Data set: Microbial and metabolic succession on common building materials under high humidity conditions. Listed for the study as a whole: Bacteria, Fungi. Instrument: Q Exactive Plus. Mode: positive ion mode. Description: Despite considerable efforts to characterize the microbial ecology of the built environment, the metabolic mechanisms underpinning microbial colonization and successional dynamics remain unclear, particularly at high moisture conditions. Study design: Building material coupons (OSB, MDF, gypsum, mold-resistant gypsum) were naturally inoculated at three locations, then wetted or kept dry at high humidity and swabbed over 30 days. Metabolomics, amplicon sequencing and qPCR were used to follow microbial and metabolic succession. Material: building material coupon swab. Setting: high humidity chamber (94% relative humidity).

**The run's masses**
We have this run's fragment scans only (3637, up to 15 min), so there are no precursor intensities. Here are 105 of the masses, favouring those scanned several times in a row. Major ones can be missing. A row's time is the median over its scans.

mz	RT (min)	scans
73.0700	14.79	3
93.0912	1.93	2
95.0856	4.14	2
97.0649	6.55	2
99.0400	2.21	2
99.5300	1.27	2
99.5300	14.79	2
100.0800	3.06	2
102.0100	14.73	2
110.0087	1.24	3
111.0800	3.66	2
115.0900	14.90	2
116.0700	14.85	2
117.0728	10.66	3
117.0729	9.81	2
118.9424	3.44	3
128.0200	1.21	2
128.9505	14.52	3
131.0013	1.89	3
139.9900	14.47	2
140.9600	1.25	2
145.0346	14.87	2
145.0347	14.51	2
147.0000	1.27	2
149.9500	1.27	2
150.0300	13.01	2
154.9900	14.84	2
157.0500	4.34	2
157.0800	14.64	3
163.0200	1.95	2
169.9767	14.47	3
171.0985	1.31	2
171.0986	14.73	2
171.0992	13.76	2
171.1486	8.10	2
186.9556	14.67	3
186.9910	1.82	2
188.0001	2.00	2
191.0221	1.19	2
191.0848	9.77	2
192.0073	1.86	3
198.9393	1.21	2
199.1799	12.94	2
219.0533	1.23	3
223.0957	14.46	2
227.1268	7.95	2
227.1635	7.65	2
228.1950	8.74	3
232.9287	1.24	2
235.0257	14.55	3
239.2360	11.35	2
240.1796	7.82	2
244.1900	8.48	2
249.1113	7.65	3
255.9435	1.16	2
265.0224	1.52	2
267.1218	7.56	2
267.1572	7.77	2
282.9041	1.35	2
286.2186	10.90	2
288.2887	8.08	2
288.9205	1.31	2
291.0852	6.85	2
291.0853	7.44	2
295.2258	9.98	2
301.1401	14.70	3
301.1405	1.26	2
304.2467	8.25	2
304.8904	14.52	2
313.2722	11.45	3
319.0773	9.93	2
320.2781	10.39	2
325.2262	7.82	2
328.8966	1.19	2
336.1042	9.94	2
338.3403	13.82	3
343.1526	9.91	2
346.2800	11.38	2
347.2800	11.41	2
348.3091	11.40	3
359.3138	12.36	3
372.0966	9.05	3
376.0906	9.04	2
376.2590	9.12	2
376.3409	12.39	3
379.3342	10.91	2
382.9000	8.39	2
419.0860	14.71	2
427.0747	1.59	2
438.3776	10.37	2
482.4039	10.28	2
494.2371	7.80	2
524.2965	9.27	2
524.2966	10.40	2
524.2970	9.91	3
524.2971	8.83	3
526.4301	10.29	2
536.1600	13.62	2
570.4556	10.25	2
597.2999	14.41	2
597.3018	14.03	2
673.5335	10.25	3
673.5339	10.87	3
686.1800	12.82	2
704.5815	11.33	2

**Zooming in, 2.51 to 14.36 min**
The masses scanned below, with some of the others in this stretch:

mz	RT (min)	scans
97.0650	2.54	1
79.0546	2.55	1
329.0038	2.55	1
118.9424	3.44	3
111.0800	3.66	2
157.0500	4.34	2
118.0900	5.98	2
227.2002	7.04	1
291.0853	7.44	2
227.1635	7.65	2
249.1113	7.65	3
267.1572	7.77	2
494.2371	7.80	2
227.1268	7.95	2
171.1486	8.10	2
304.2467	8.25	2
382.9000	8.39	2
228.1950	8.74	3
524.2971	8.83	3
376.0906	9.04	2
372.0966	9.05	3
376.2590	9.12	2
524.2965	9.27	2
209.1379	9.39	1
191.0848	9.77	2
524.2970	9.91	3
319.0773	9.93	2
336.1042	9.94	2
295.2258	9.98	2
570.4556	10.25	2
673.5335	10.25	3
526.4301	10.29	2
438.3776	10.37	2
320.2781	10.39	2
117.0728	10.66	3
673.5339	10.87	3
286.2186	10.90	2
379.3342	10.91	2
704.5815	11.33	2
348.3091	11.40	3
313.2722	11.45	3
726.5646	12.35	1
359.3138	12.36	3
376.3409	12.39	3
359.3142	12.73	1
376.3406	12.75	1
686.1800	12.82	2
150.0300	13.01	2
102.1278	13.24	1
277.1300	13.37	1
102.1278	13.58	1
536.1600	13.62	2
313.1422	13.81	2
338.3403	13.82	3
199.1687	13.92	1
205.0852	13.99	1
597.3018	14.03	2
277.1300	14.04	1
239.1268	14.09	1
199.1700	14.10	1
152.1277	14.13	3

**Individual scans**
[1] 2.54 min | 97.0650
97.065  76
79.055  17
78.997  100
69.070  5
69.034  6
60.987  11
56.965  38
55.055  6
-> Best ion formula, uncertain: C6H9O+. This scan alone may not settle the call.

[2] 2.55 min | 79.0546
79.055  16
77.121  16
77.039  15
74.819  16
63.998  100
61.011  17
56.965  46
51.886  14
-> The ion is C6H7+. May be an in-source fragment.

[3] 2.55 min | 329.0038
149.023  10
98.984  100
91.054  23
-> Formula candidates: C12H10O9P+ 0.39.

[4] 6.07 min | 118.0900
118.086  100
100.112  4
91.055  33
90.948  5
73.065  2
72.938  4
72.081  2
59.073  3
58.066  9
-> Not annotated.

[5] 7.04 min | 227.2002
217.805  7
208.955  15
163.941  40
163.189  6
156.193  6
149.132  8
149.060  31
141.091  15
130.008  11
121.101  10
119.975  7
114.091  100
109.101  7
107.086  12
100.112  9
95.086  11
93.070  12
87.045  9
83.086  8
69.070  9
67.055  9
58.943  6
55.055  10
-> C14H27O2+; most likely C14H26O2 as [M+H]+. No structure assigned. Some main peaks are unassigned, so the spectrum may be mixed.

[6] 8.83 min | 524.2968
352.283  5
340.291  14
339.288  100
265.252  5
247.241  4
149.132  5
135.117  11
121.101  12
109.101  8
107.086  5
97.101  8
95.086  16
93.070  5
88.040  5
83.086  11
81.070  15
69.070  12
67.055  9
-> The ion is C24H47NO9P+. Class: Glycerophospholipids.
Peaks: 67.055 = C5H7+; 69.070 = C5H9+; 81.070 = C6H9+; 83.086 = C6H11+; 88.040 = C3H6NO2+; 93.070 = C7H9+; 95.086 = C7H11+; 97.101 = C7H13+; 107.086 = C8H11+; 109.101 = C8H13+; 121.101 = C9H13+; 135.117 = C10H15+; 149.132 = C11H17+; 247.241 = C18H31+; 265.252 = C18H33O+; 339.288 = C21H39O3+; 352.283 = C21H38NO3+

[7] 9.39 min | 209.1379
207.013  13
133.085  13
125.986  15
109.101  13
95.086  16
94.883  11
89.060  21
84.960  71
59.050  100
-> [M+H]+ of C9H20O5; best candidate, uncertain: COCCOCCOCCOCCO. Class: Organooxygen compounds.
Possible structures for C9H20O5 [M+H]+ (probability): COCCOCCOCCOCCO: 0.57; none of these: 0.43
Peaks: 59.050 = C3H7O+; 89.060 = C4H9O2+; 95.086 = C7H11+; 109.101 = C8H13+; 133.085 = C6H13O3+ (loss of C3H8O2)

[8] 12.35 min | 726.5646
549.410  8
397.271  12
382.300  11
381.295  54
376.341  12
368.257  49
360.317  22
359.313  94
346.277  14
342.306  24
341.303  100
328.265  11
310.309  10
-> Formula candidates: C38H81NO9P+ 0.10.

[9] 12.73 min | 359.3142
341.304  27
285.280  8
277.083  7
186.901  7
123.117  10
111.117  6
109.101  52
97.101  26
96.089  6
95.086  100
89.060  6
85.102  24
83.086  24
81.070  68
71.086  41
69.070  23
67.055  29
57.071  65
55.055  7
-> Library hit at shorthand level: MG 18:0 | C21H42O4 | [M+H]+.
Peaks: 55.055 = C4H7+; 57.071 = C4H9+; 67.055 = C5H7+; 69.070 = C5H9+; 71.086 = C5H11+; 81.070 = C6H9+; 83.086 = C6H11+; 85.102 = C6H13+; 95.086 = C7H11+; 97.101 = C7H13+; 109.101 = C8H13+; 111.117 = C8H15+; 123.117 = C9H15+; 285.280 = C18H37O2+ (loss of C3H6O2); 341.304 = C21H41O3+ (loss of H2O)

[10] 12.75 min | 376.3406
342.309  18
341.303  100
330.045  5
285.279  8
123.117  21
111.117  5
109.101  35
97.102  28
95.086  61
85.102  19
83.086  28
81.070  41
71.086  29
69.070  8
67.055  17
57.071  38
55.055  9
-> Appears at about the same time as scan 9, and together they fit one molecule, C21H42O4, as [M+H]+ there and [M+NH4]+ here. Tentative: MG 18:0 (C21H42O4, [M+NH4]+).
Peaks: 71.086 = C5H11+; 81.070 = C6H9+; 83.086 = C6H11+; 85.102 = C6H13+; 95.086 = C7H11+; 97.102 = C7H13+; 109.101 = C8H13+; 111.117 = C8H15+; 123.117 = C9H15+; 285.279 = C18H37O2+ (loss of C3H9NO2); 341.303 = C21H41O3+ (loss of H2O + NH3)

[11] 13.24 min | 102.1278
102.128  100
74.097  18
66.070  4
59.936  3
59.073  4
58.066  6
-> C6H16N+; most likely C6H15N as [M+H]+. No structure assigned. Class: Organonitrogen compounds.
Possible structures for C6H15N [M+H]+ (probability): Triethylamine, CCN(CC)CC: 0.41; hexylamine, CCCCCCN: 0.18; diethyl-methanidyl-methylazanium, [CH2-][N+](C)(CC)CC: 0.03; none of these: 0.38
Peaks: 58.066 = C3H8N+ (loss of C3H8); 74.097 = C4H12N+ (loss of C2H4); 102.128 = precursor

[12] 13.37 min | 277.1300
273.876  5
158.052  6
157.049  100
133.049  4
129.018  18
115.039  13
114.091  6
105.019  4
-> Best structure, with high confidence: Triethyl citrate, CCOC(=O)CC(O)(CC(=O)OCC)C(=O)OCC (C12H20O7, [M+H]+). Class: Carboxylic acids and derivatives.
Possible structures for C12H20O7 [M+H]+ (probability): Triethyl citrate, CCOC(=O)CC(O)(CC(=O)OCC)C(=O)OCC: 0.92; none of these: 0.08
Peaks: 105.019 = C3H5O4+; 115.039 = C5H7O3+; 129.018 = C5H5O4+; 133.049 = C5H9O4+; 157.049 = C7H9O4+

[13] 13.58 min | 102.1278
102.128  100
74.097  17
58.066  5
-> C6H16N+; most likely C6H15N as [M+H]+. No structure assigned. Class: Organonitrogen compounds.
Possible structures for C6H15N [M+H]+ (probability): Triethylamine, CCN(CC)CC: 0.45; none of these: 0.55
Peaks: 58.066 = C3H8N+ (loss of C3H8); 74.097 = C4H12N+ (loss of C2H4); 102.128 = precursor

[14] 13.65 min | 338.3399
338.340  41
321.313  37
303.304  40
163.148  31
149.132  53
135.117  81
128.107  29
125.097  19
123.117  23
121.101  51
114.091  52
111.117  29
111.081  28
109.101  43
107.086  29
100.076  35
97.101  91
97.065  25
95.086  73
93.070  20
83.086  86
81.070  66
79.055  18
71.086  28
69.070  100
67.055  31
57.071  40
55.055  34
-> Lipid FA 22:1 amide (C22H43NO, [M+H]+), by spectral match. Compound class: fatty acid amide.
Peaks: 55.055 = C4H7+; 57.071 = C4H9+; 67.055 = C5H7+; 69.070 = C5H9+; 71.086 = C5H11+; 79.055 = C6H7+; 81.070 = C6H9+; 83.086 = C6H11+; 93.070 = C7H9+; 95.086 = C7H11+; 97.065 = C6H9O+; 97.101 = C7H13+; 100.076 = C5H10NO+; 107.086 = C8H11+; 109.101 = C8H13+; 111.081 = C7H11O+; 111.117 = C8H15+; 114.091 = C6H12NO+; 121.101 = C9H13+; 123.117 = C9H15+; 125.097 = C8H13O+; 128.107 = C7H14NO+; 135.117 = C10H15+; 149.132 = C11H17+; 163.148 = C12H19+; 303.304 = C22H39+ (loss of H2O + NH3); 321.313 = C22H41O+ (loss of NH3); 338.340 = precursor

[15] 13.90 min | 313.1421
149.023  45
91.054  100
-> [M+H]+ of C19H20O4: Benzyl butyl phthalate, CCCCOC(=O)c1ccccc1C(=O)OCc1ccccc1, or an isomer much like it. Class: Benzene and substituted derivatives.
Possible structures for C19H20O4 [M+H]+ (probability): Benzyl butyl phthalate, CCCCOC(=O)c1ccccc1C(=O)OCc1ccccc1: 0.47; none of these: 0.53
Peaks: 91.054 = C7H7+; 149.023 = C8H5O3+

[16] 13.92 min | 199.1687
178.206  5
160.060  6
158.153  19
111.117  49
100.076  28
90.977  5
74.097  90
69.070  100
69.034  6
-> C12H23O2+; most likely C12H22O2 as [M+H]+. No structure assigned.
Peaks: 69.034 = C4H5O+; 69.070 = C5H9+; 111.117 = C8H15+ (loss of C4H8O2)

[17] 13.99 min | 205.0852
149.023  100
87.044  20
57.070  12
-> The ion is C12H13O3+. Class: Benzene and substituted derivatives.
Peaks: 57.070 = C4H9+; 87.044 = C4H7O2+; 149.023 = C8H5O3+ (loss of C4H8)

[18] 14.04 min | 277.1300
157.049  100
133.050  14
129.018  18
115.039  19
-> Putatively Triethyl citrate (C12H20O7, [M+H]+): CCOC(=O)CC(O)(CC(=O)OCC)C(=O)OCC.
Peaks: 115.039 = C5H7O3+; 129.018 = C5H5O4+; 133.050 = C5H9O4+; 157.049 = C7H9O4+

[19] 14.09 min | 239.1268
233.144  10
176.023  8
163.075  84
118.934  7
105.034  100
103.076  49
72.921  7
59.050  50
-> C13H19O4+; most likely C13H18O4 as [M+H]+. No structure assigned.
Possible structures for C13H18O4 [M+H]+ (probability): 2-[2-(2-methoxyethoxy)ethoxy]-1-phenylethanone, COCCOCCOCC(=O)c1ccccc1: 0.14; 1-(2-hydroxypropoxy)propan-2-yl benzoate, CC(O)COCC(C)OC(=O)c1ccccc1: 0.09; none of these: 0.77
Peaks: 59.050 = C3H7O+; 103.076 = C5H11O2+; 105.034 = C7H5O+; 163.075 = C10H11O2+ (loss of C3H8O2)

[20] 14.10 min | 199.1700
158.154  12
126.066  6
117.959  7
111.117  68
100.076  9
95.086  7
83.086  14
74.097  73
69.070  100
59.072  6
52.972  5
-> C12H23O2+; most likely C12H22O2 as [M+H]+. No structure assigned.
Peaks: 69.070 = C5H9+; 83.086 = C6H11+; 95.086 = C7H11+; 111.117 = C8H15+ (loss of C4H8O2)

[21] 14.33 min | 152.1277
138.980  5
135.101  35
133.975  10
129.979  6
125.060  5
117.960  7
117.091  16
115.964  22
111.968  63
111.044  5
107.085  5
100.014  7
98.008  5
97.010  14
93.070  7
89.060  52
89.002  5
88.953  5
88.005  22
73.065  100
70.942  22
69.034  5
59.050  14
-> [M+NH4]+ of C6H14O3; best candidate, uncertain: 2-(2-Ethoxyethoxy)ethanol, CCOCCOCCO. Class: Organooxygen compounds. This scan alone may not settle the call.
Possible structures for C6H14O3 [M+NH4]+ (probability): 2-(2-Ethoxyethoxy)ethanol, CCOCCOCCO: 0.61; none of these: 0.39
Peaks: 59.050 = C3H7O+; 69.034 = C4H5O+; 73.065 = C4H9O+; 89.060 = C4H9O2+; 117.091 = C6H13O2+ (loss of H2O + NH3); 135.101 = C6H15O3+ (loss of NH3)

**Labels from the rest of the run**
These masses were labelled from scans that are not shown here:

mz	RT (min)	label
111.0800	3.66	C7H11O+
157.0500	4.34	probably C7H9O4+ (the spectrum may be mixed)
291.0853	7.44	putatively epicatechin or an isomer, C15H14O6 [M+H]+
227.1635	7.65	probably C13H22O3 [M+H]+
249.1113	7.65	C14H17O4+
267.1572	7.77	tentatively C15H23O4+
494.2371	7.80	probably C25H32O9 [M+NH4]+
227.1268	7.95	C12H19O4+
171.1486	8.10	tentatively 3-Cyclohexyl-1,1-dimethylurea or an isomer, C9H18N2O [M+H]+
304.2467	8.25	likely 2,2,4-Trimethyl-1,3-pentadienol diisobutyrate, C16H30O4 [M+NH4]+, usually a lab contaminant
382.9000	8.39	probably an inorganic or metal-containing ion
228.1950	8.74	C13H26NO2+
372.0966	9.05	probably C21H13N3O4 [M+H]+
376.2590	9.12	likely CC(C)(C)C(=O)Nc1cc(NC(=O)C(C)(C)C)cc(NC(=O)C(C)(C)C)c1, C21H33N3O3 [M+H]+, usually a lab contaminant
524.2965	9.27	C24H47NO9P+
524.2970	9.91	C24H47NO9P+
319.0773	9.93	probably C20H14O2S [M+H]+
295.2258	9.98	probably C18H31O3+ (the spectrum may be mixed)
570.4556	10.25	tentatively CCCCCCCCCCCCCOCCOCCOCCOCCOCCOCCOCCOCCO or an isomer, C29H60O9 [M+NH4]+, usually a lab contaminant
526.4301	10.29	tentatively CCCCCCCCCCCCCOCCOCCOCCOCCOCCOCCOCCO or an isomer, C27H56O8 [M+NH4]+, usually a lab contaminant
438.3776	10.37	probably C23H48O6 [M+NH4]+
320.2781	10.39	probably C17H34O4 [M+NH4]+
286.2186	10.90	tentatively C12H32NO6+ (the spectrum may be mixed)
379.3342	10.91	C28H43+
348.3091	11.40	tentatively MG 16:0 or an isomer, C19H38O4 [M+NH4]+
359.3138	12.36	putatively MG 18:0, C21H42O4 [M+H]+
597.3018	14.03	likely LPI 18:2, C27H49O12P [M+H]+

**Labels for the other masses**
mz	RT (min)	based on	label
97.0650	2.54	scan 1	tentatively C6H9O+
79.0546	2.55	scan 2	probably C6H7+
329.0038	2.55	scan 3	unknown
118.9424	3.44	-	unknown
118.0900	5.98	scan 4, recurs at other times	unknown (perhaps background, or a peak's tail)
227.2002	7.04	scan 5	probably C14H26O2 [M+H]+ (the spectrum may be mixed)
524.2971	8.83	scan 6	C24H47NO9P+
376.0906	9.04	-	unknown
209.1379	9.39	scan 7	tentatively COCCOCCOCCOCCO, C9H20O5 [M+H]+, usually a lab contaminant
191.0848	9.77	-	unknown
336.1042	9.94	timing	probably [M+NH4]+ of the molecule that gives 319.0773 (C20H14O2S)
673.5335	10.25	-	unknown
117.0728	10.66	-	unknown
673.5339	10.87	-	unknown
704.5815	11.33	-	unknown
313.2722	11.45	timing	probably [M+H-H2O]+ of the molecule that gives 348.3091 (tentatively MG 16:0 or an isomer)
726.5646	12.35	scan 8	unknown
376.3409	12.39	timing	probably [M+NH4]+ of the molecule that gives 359.3138 (putatively MG 18:0)
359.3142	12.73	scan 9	putatively MG 18:0, C21H42O4 [M+H]+
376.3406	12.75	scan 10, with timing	probably [M+NH4]+ of the molecule that gives 359.3142 (putatively MG 18:0)
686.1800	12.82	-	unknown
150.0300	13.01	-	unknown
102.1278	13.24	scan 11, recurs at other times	probably C6H15N [M+H]+ (perhaps background, or a peak's tail)
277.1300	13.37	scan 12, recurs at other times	Triethyl citrate, C12H20O7 [M+H]+, usually a lab contaminant (perhaps background, or a peak's tail)
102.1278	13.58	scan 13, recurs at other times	probably C6H15N [M+H]+ (perhaps background, or a peak's tail)
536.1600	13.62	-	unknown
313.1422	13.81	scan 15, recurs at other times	Benzyl butyl phthalate or an isomer, C19H20O4 [M+H]+, usually a lab contaminant (perhaps background, or a peak's tail)
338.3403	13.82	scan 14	putatively FA 22:1 amide, C22H43NO [M+H]+, usually a lab contaminant
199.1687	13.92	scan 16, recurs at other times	probably C12H22O2 [M+H]+ (perhaps background, or a peak's tail)
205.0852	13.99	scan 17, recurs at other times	C12H13O3+ (perhaps background, or a peak's tail)
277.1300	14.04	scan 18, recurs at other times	putatively Triethyl citrate, C12H20O7 [M+H]+, usually a lab contaminant (perhaps background, or a peak's tail)
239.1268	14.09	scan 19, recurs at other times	probably C13H18O4 [M+H]+ (perhaps background, or a peak's tail)
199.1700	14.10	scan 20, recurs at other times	probably C12H22O2 [M+H]+ (perhaps background, or a peak's tail)
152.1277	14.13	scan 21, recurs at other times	tentatively 2-(2-Ethoxyethoxy)ethanol, C6H14O3 [M+NH4]+, usually a lab contaminant (perhaps background, or a peak's tail)

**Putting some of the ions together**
- At 9.93 min, 2 masses probably come from one molecule, C20H14O2S: 319.0773 [M+H]+ and 336.1042 [M+NH4]+.
- At 11.40 min, 2 masses probably come from one molecule, tentatively MG 16:0 or an isomer (C19H38O4): 348.3091 [M+NH4]+ and 313.2722 [M+H-H2O]+.
- At 12.36 min, 2 masses probably come from one molecule, putatively MG 18:0 (C21H42O4): 359.3138 [M+H]+ and 376.3409 [M+NH4]+.
- At 12.73 min, 2 masses probably come from one molecule, putatively MG 18:0 (C21H42O4): 359.3142 [M+H]+ and 376.3406 [M+NH4]+.